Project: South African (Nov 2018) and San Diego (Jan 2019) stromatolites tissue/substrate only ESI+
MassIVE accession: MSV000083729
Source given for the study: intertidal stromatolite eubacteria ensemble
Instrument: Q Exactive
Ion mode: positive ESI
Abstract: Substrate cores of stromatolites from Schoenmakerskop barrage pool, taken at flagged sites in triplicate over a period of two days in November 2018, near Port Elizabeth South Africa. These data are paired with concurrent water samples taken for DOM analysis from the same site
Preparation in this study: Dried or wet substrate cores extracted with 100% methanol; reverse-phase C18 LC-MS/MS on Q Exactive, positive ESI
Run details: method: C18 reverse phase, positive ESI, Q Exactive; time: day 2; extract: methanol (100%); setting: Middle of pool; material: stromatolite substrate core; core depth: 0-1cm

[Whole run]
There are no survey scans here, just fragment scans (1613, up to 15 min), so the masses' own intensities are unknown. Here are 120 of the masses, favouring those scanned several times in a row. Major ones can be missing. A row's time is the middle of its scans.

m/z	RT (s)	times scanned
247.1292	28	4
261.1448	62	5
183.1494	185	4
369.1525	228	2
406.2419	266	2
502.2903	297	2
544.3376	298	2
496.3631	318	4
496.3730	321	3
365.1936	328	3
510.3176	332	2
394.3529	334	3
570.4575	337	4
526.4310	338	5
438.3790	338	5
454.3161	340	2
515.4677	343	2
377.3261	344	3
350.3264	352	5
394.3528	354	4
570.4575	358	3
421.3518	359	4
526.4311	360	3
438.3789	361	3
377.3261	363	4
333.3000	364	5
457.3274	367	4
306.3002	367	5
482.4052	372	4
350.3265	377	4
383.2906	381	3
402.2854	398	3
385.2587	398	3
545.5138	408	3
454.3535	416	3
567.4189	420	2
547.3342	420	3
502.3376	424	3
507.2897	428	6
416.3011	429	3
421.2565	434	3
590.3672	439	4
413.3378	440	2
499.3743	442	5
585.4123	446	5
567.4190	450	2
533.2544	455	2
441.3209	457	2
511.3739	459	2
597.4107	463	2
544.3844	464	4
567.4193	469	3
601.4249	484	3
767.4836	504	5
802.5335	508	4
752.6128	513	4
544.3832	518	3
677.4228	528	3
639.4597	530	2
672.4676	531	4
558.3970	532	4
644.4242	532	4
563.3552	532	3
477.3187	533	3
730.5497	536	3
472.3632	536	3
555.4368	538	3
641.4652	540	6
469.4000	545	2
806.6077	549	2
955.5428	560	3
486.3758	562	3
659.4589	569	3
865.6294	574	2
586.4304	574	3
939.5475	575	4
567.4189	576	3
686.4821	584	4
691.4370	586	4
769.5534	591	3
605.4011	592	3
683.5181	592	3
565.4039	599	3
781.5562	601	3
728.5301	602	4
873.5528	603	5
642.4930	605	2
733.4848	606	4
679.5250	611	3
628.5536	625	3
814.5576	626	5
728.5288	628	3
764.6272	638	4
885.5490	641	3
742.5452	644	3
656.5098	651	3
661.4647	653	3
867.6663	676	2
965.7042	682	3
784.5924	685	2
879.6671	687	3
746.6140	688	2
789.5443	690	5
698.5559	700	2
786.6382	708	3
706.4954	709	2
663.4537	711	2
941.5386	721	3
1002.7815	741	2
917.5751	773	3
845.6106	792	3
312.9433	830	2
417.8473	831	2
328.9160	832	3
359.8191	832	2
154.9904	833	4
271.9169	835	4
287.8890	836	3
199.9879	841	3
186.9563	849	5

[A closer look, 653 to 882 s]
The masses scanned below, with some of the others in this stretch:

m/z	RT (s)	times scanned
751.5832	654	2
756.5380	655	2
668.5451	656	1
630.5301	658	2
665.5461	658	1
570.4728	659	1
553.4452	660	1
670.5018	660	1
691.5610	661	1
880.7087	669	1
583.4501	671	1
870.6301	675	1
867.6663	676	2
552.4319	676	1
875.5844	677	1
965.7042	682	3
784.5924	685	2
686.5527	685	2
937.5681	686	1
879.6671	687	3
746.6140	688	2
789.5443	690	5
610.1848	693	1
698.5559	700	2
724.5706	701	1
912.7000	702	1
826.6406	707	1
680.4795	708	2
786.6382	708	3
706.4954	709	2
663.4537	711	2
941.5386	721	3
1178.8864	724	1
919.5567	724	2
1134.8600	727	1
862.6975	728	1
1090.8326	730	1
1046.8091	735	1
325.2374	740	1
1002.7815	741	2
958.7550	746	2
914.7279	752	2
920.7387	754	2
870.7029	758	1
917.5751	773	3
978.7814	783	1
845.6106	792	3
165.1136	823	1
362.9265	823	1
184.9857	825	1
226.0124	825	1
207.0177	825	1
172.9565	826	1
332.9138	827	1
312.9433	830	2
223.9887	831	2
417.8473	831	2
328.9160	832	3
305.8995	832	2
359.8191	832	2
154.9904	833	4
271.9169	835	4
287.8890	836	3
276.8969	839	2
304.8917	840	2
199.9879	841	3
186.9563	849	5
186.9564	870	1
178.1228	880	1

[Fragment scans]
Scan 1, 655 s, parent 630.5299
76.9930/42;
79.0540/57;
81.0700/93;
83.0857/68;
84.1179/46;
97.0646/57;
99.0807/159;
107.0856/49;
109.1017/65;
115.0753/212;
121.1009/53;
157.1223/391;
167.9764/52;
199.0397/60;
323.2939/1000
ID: Ion formula C36H72NO7+; adduct and structure open. Estimated probability 0.97.
Annotated peaks:
79.0540 C6H7+
81.0700 C6H9+
83.0857 C6H11+
97.0646 C6H9O+
99.0807 C6H11O+
107.0856 C8H11+
109.1017 C8H13+
115.0753 C6H11O2+
121.1009 C9H13+
157.1223 C9H17O2+
323.2939 C21H39O2+

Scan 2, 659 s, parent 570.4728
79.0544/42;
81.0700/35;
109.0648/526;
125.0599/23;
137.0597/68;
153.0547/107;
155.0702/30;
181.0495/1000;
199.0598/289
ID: Ion C33H64NO6+, likely [M+NH4]+ of C33H60O6; structure open. Estimated probability 0.92.
Annotated peaks:
79.0544 C6H7+
109.0648 C7H9O+
137.0597 C8H9O2+
153.0547 C8H9O3+
181.0495 C9H9O4+
199.0598 C9H11O5+
Possible structures for C33H60O6 [M+NH4]+ (probability):
tris(2-ethylhexyl) cyclohexane-1,2,4-tricarboxylate, CCCCC(CC)COC(=O)C1CCC(C(=O)OCC(CC)CCCC)C(C(=O)OCC(CC)CCCC)C1 (0.19)
tris(2-ethylhexyl) cyclohexane-1,2,3-tricarboxylate, CCCCC(CC)COC(=O)C1CCCC(C(=O)OCC(CC)CCCC)C1C(=O)OCC(CC)CCCC (0.05)
tris(2-ethylhexyl) cyclohexane-1,3,5-tricarboxylate, CCCCC(CC)COC(=O)C1CC(C(=O)OCC(CC)CCCC)CC(C(=O)OCC(CC)CCCC)C1 (0.05)
tris(6-methylheptyl) cyclohexane-1,2,4-tricarboxylate, CC(C)CCCCCOC(=O)C1CCC(C(=O)OCCCCCC(C)C)C(C(=O)OCCCCCC(C)C)C1 (0.04)
trioctyl cyclohexane-1,2,4-tricarboxylate, CCCCCCCCOC(=O)C1CCC(C(=O)OCCCCCCCC)C(C(=O)OCCCCCCCC)C1 (0.04)
other (0.63)

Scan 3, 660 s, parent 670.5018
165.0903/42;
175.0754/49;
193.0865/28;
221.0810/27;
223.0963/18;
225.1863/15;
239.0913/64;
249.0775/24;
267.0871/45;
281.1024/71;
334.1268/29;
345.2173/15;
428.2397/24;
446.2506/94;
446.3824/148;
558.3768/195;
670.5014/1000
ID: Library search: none. Tentative formulas, best first: C34H73NO9P+, score 0.38.

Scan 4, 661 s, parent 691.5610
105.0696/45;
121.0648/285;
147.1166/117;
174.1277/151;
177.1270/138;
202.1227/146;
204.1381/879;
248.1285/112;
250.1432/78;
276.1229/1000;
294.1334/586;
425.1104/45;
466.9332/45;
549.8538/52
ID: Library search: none. Tentative formulas, best first: C41H75N2O6+, score 0.19. Fragments with one fitting formula: 174.1277 C12H16N+, 147.1166 C11H15+.

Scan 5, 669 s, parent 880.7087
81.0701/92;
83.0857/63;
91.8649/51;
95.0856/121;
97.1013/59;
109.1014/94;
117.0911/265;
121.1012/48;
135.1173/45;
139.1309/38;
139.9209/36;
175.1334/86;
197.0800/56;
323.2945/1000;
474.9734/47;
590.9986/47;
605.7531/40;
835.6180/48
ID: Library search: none. No formula scored well. Fragments with one fitting formula: 117.0911 C6H13O2+, 109.1014 C8H13+, 97.1013 C7H13+, 95.0856 C7H11+, 83.0857 C6H11+, 81.0701 C6H9+.

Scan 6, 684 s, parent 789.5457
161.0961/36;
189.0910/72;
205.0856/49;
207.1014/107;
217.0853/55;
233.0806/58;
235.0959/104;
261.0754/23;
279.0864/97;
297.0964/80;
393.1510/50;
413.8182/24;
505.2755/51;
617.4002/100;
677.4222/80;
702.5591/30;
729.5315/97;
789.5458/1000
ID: Ion formula probably C44H78NaO10+. Estimated probability 0.60.
Annotated peaks:
161.0961 C11H13O+
189.0910 C12H13O2+
205.0856 C12H13O3+
207.1014 C12H15O3+
217.0853 C13H13O3+
233.0806 C13H13O4+
235.0959 C13H15O4+
261.0754 C14H13O5+
279.0864 C14H15O6+
297.0964 C14H17O7+
393.1510 C18H26NaO8+
505.2755 C26H42NaO8+
617.4002 C34H58NaO8+
677.4222 C36H62NaO10+
789.5458 C44H78NaO10+ precursor

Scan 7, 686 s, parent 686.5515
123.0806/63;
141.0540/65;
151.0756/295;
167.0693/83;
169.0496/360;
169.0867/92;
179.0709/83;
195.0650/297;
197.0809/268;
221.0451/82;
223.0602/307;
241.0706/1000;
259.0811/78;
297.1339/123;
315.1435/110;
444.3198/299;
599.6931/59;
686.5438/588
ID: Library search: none. No formula scored well. Fragments with one fitting formula: 169.0867 C9H13O3+, 123.0806 C8H11O+.

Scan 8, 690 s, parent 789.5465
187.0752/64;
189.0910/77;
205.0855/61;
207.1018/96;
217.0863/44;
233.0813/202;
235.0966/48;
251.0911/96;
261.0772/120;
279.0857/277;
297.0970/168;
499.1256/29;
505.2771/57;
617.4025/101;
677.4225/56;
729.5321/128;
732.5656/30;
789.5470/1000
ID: Ion formula probably C44H78NaO10+. Estimated probability 0.60.
Annotated peaks:
187.0752 C12H11O2+
189.0910 C12H13O2+
205.0855 C12H13O3+
207.1018 C12H15O3+
217.0863 C13H13O3+
233.0813 C13H13O4+
235.0966 C13H15O4+
251.0911 C13H15O5+
261.0772 C14H13O5+
279.0857 C14H15O6+
297.0970 C14H17O7+
505.2771 C26H42NaO8+
617.4025 C34H58NaO8+
677.4225 C36H62NaO10+
729.5321 C44H73O8+
789.5470 C44H78NaO10+ precursor

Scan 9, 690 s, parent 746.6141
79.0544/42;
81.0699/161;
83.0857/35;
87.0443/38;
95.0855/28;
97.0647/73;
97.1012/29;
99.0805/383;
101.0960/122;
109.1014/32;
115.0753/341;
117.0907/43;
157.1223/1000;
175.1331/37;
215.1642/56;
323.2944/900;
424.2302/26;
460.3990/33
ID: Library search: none. Tentative formulas, best first: C42H84NO9+, score 0.75. Top candidate: [M+H]+ of C42H83NO9. Assuming C42H84NO9+: assigned product ions: 323.2944 C21H39O2+, 215.1642 C12H23O3+, 157.1223 C9H17O2+, 117.0907 C6H13O2+, 115.0753 C6H11O2+, 101.0960 C6H13O+, 99.0805 C6H11O+, 97.0647 C6H9O+, 81.0699 C6H9+, 79.0544 C6H7+.

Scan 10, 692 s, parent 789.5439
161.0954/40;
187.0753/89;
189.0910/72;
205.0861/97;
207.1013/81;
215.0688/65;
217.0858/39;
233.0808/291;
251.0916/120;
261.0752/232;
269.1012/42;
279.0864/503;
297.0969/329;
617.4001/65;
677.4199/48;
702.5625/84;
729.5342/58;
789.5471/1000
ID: Ion formula probably C44H78NaO10+. Estimated probability 0.60.
Annotated peaks:
161.0954 C11H13O+
187.0753 C12H11O2+
189.0910 C12H13O2+
205.0861 C12H13O3+
207.1013 C12H15O3+
215.0688 C11H12NaO3+
217.0858 C13H13O3+
233.0808 C13H13O4+
251.0916 C13H15O5+
261.0752 C14H13O5+
269.1012 C13H17O6+
279.0864 C14H15O6+
297.0969 C14H17O7+
617.4001 C34H58NaO8+
677.4199 C36H62NaO10+
729.5342 C44H73O8+
789.5471 C44H78NaO10+ precursor

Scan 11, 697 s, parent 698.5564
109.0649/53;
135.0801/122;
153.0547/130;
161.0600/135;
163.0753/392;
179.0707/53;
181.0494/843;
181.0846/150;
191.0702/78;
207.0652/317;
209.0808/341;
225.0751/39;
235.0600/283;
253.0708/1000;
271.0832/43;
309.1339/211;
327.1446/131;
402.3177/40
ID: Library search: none. No formula scored well. Fragments with one fitting formula: 153.0547 C8H9O3+, 109.0649 C7H9O+.

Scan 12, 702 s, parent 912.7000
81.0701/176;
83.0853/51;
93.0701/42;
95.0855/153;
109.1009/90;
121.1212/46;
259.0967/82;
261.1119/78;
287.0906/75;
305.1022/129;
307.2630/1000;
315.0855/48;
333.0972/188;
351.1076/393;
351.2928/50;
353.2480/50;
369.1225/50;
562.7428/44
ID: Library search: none. No formula scored well. Fragments with one fitting formula: 109.1009 C8H13+, 95.0855 C7H11+, 83.0853 C6H11+, 81.0701 C6H9+.

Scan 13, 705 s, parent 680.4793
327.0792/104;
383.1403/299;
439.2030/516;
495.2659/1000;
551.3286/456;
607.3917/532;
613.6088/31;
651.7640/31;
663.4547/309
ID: Likely Tris(2,4-di-tert-butylphenyl)phosphate, CC(C)(C)c1ccc(OP(=O)(Oc2ccc(C(C)(C)C)cc2C(C)(C)C)Oc2ccc(C(C)(C)C)cc2C(C)(C)C)c(C(C)(C)C)c1 (C42H63O4P, [M+NH4]+). Estimated probability 0.84.
Annotated peaks:
383.1403 C22H24O4P+
439.2030 C26H32O4P+
495.2659 C30H40O4P+
551.3286 C34H48O4P+
607.3917 C38H56O4P+
663.4547 C42H64O4P+
Possible structures for C42H63O4P [M+NH4]+ (probability):
Tris(2,4-di-tert-butylphenyl)phosphate, CC(C)(C)c1ccc(OP(=O)(Oc2ccc(C(C)(C)C)cc2C(C)(C)C)Oc2ccc(C(C)(C)C)cc2C(C)(C)C)c(C(C)(C)C)c1 (0.84)
other (0.16)

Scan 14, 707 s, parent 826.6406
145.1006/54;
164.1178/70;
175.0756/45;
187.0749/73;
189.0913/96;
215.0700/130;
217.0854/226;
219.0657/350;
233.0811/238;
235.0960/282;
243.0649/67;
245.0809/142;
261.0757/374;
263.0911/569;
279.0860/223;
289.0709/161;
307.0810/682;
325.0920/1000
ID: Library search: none. No formula scored well. Fragments with one fitting formula: 164.1178 C9H14N3+, 145.1006 C11H13+.

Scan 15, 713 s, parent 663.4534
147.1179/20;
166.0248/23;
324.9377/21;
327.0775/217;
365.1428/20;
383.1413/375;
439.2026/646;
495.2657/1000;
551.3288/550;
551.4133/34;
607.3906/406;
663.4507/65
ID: Comes out with scan 13, and together they fit one molecule, C42H63O4P, as [M+NH4]+ there and [M+H]+ here. [M+H]+, C42H63O4P, CC(C)(C)c1ccc(OP(=O)(Oc2ccc(C(C)(C)C)cc2C(C)(C)C)Oc2ccc(C(C)(C)C)cc2C(C)(C)C)c(C(C)(C)C)c1, Tris(2,4-di-tert-butylphenyl)phosphate [level 2]. Compound class: Organic phosphoric acids and derivatives.
Annotated peaks:
383.1413 C22H24O4P+
439.2026 C26H32O4P+
495.2657 C30H40O4P+
551.3288 C34H48O4P+
607.3906 C38H56O4P+
663.4507 C42H64O4P+ precursor

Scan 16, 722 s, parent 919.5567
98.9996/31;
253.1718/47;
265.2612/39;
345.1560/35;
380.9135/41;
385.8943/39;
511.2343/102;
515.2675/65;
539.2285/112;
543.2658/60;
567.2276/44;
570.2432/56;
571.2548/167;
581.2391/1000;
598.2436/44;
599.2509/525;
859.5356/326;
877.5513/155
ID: Ion formula probably C55H75N4O8+. Estimated probability 0.63.
Annotated peaks:
539.2285 C31H31N4O5+
543.2658 C36H35N2O3+
571.2548 C32H35N4O6+
581.2391 C33H33N4O6+
598.2436 C35H36NO8+
599.2509 C33H35N4O7+
859.5356 C53H71N4O6+
877.5513 C53H73N4O7+

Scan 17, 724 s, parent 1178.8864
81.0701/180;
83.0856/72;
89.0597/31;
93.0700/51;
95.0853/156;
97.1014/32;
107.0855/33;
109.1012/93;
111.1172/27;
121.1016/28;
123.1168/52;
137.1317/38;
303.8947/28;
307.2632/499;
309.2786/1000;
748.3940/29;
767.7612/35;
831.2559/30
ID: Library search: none. No formula scored well. Fragments with one fitting formula: 123.1168 C9H15+, 109.1012 C8H13+, 95.0853 C7H11+, 93.0700 C7H9+, 83.0856 C6H11+, 81.0701 C6H9+.

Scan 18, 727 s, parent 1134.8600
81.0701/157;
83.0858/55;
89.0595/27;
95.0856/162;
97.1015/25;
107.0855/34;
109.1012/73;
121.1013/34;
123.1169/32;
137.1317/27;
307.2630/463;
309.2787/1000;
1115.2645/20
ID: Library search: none. No formula scored well. Fragments with one fitting formula: 109.1012 C8H13+, 95.0856 C7H11+, 83.0858 C6H11+, 81.0701 C6H9+.

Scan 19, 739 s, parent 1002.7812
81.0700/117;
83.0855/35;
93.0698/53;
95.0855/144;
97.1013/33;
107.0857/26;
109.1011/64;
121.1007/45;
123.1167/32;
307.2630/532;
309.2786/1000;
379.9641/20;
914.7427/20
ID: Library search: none. No formula scored well. Fragments with one fitting formula: 109.1011 C8H13+, 95.0855 C7H11+, 93.0698 C7H9+, 81.0700 C6H9+.

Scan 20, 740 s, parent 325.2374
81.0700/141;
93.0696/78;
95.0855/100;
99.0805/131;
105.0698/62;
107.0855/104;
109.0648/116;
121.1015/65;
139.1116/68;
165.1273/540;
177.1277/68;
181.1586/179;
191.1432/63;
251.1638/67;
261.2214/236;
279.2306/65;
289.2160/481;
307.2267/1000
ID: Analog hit: FA 18:2;O | [M+H]+ | delta +27.9949 | +CO. That gives C19H32O4 ([M+H]+). Treat the relationship as a lead only.
Annotated peaks:
81.0700 C6H9+
93.0696 C7H9+
95.0855 C7H11+
99.0805 C6H11O+
105.0698 C8H9+
107.0855 C8H11+
109.0648 C7H9O+
121.1015 C9H13+
139.1116 C9H15O+
165.1273 C11H17O+
177.1277 C12H17O+
181.1586 C12H21O+
191.1432 C13H19O+
251.1638 C15H23O3+
261.2214 C18H29O+
279.2306 C18H31O2+
289.2160 C19H29O2+
307.2267 C19H31O3+

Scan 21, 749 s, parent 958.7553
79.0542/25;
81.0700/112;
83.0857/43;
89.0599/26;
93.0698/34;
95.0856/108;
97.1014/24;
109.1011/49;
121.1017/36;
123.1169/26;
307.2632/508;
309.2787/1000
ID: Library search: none. No formula scored well. Fragments with one fitting formula: 95.0856 C7H11+, 81.0700 C6H9+.

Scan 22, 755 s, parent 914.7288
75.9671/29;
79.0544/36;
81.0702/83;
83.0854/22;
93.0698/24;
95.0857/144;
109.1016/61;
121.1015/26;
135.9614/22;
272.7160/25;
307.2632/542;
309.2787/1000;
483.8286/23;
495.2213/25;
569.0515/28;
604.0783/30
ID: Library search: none. No formula scored well. Fragments with one fitting formula: 109.1016 C8H13+, 95.0857 C7H11+, 81.0702 C6H9+.

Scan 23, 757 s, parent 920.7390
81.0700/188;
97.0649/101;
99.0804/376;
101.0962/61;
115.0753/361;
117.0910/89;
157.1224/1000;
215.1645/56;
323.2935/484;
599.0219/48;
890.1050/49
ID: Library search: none. No formula scored well. Fragments with one fitting formula: 157.1224 C9H17O2+, 101.0962 C6H13O+, 81.0700 C6H9+.

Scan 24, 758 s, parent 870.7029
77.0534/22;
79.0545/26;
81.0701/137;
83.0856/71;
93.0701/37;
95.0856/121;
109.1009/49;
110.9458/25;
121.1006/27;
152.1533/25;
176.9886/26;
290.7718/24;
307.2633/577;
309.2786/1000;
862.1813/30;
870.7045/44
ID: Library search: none. No formula scored well. Fragments with one fitting formula: 95.0856 C7H11+, 83.0856 C6H11+, 81.0701 C6H9+.

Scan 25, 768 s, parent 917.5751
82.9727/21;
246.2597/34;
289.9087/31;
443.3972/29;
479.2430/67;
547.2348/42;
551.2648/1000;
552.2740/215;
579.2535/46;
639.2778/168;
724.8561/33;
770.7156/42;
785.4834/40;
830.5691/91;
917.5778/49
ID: Ion formula probably C56H77N4O7+. Estimated probability 0.68.
Annotated peaks:
547.2348 C33H31N4O4+
551.2648 C33H35N4O4+
552.2740 C35H38NO5+
639.2778 C36H39N4O7+
917.5778 C56H77N4O7+ precursor
Possible structures for C56H76N4O7 [M+H]+ (probability):
C=Cc1c(C)c2cc3nc(c4c5nc(cc6[nH]c(cc1[nH]2)c(C)c6CC)C(C)=C5C(=O)OC4(OC)C(=O)OC)C(CCC(=O)OCC=C(C)CCCC(C)CCCC(C)CCCC(C)C)C3C (0.17)
C=Cc1c2[nH]c(c1C)C=C1N=C(C(=C(O)C(=O)OC)C3=NC(=CC4=NC(=C2)C(C)=C4CC)C(C)=C3C(=O)OC)C(CCC(=O)OCC=C(C)CCCC(C)CCCC(C)CCCC(C)C)C1C (0.06)
other (0.77)

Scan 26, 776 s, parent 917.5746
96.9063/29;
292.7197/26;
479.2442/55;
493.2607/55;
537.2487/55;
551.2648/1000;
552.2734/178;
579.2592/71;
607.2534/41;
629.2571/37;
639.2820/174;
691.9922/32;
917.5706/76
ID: Ion formula probably C56H77N4O7+. Estimated probability 0.68.
Annotated peaks:
537.2487 C32H33N4O4+
551.2648 C33H35N4O4+
579.2592 C34H35N4O5+
607.2534 C35H35N4O6+
639.2820 C36H39N4O7+
917.5706 C56H77N4O7+ precursor
Possible structures for C56H76N4O7 [M+H]+ (probability):
C=Cc1c(C)c2cc3nc(c4c5nc(cc6[nH]c(cc1[nH]2)c(C)c6CC)C(C)=C5C(=O)OC4(OC)C(=O)OC)C(CCC(=O)OCC=C(C)CCCC(C)CCCC(C)CCCC(C)C)C3C (0.17)
C=Cc1c2[nH]c(c1C)C=C1N=C(C(=C(O)C(=O)OC)C3=NC(=CC4=NC(=C2)C(C)=C4CC)C(C)=C3C(=O)OC)C(CCC(=O)OCC=C(C)CCCC(C)CCCC(C)CCCC(C)C)C1C (0.06)
other (0.77)

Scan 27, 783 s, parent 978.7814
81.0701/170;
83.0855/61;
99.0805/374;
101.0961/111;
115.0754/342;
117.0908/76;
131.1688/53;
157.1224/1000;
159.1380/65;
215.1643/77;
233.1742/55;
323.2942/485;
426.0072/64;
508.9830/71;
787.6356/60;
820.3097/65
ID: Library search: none. No formula scored well. Fragments with one fitting formula: 83.0855 C6H11+, 81.0701 C6H9+.

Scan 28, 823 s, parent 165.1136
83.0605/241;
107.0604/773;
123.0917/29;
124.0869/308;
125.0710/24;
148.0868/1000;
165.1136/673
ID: Ion formula C8H13N4+; adduct and structure open. Estimated probability 1.00.
Annotated peaks:
83.0605 C4H7N2+
107.0604 C6H7N2+
124.0869 C6H10N3+
148.0868 C8H10N3+
165.1136 C8H13N4+ precursor

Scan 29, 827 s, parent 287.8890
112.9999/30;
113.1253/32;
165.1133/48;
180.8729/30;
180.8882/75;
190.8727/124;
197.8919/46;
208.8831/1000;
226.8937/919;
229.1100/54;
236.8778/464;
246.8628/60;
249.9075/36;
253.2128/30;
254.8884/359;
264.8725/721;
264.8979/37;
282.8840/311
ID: Likely inorganic or metal-containing ion. Estimated probability 0.80.

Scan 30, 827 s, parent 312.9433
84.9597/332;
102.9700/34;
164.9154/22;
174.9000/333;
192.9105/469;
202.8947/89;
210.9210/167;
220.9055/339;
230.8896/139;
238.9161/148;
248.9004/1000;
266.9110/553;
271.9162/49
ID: Likely inorganic or metal-containing ion. Estimated probability 0.80.

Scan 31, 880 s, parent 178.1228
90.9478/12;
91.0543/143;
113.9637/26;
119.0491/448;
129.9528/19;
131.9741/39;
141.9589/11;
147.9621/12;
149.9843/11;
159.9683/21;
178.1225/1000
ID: Ion formula C11H16NO+; adduct and structure open. Estimated probability 1.00.
Annotated peaks:
91.0543 C7H7+
119.0491 C8H7O+
178.1225 C11H16NO+ precursor
Possible structures for C11H16NO [M]+ (probability):
[(E)-2-(4-hydroxyphenyl)ethenyl]-trimethylazanium, C[N+](C)(C)C=Cc1ccc(O)cc1 (0.12)
trimethyl(phenacyl)azanium, C[N+](C)(C)CC(=O)c1ccccc1 (0.10)
trimethyl-(4-methylbenzoyl)azanium, Cc1ccc(C(=O)[N+](C)(C)C)cc1 (0.06)
(2-formylphenyl)methyl-trimethylazanium, C[N+](C)(C)Cc1ccccc1C=O (0.05)
other (0.67)

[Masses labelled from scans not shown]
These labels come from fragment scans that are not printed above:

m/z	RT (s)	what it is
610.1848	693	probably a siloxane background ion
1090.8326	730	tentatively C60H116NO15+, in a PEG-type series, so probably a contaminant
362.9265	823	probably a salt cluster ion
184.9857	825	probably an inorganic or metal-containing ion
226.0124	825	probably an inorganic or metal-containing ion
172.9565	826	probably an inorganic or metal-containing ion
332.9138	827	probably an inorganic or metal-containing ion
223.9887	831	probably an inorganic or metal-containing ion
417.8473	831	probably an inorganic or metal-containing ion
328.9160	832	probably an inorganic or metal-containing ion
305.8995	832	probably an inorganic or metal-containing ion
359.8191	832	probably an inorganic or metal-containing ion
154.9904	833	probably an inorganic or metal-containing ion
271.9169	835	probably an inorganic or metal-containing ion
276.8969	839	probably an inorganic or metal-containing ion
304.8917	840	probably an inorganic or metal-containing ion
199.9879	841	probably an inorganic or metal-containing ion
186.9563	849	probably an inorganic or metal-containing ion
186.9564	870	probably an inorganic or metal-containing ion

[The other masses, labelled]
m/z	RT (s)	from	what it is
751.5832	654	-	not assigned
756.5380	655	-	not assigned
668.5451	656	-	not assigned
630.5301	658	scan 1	C36H72NO7+
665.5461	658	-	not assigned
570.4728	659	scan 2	probably C33H60O6 [M+NH4]+
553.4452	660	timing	probably [M+H]+ of the molecule that gives 570.4728 (C33H60O6)
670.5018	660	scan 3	not assigned
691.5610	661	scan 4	not assigned
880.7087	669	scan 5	not assigned
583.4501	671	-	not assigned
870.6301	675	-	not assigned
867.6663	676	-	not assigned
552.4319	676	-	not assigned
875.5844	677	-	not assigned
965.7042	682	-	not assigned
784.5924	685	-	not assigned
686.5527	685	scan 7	not assigned
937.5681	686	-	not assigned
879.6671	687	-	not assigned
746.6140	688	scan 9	not assigned
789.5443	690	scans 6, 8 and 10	tentatively C44H78NaO10+
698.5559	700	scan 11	not assigned
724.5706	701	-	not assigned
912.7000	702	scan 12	not assigned
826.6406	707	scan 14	not assigned
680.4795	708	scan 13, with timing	probably [M+NH4]+ of the molecule that gives 663.4537 (putatively Tris(2,4-di-tert-butylphenyl)phosphate), usually a lab contaminant
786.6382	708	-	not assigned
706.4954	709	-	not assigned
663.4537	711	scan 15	putatively Tris(2,4-di-tert-butylphenyl)phosphate, C42H63O4P [M+H]+, usually a lab contaminant
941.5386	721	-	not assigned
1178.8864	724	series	likely a PEG-type polymer or detergent, in a series 44.026 Da apart in neutral mass
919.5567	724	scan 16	tentatively C55H75N4O8+
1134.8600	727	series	likely a PEG-type polymer or detergent, in a series 44.026 Da apart in neutral mass
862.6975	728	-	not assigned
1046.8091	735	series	likely a PEG-type polymer or detergent, in a series 44.026 Da apart in neutral mass
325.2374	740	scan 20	probably C19H32O4 [M+H]+
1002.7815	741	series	likely a PEG-type polymer or detergent, in a series 44.026 Da apart in neutral mass
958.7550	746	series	likely a PEG-type polymer or detergent, in a series 44.026 Da apart in neutral mass
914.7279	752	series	likely a PEG-type polymer or detergent, in a series 44.026 Da apart in neutral mass
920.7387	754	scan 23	not assigned
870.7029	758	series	likely a PEG-type polymer or detergent, in a series 44.026 Da apart in neutral mass
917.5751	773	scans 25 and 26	tentatively C56H77N4O7+
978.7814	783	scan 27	not assigned
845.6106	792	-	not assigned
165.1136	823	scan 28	C8H13N4+
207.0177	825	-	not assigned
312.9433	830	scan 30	probably an inorganic or metal-containing ion
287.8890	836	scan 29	probably an inorganic or metal-containing ion
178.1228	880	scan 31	C11H16NO+

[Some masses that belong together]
- At 659 s, 2 masses probably come from one molecule, C33H60O6: 570.4728 [M+NH4]+ and 553.4452 [M+H]+.
- At 711 s, 2 masses probably come from one molecule, putatively Tris(2,4-di-tert-butylphenyl)phosphate (C42H63O4P), usually a lab contaminant: 663.4537 [M+H]+ and 680.4795 [M+NH4]+.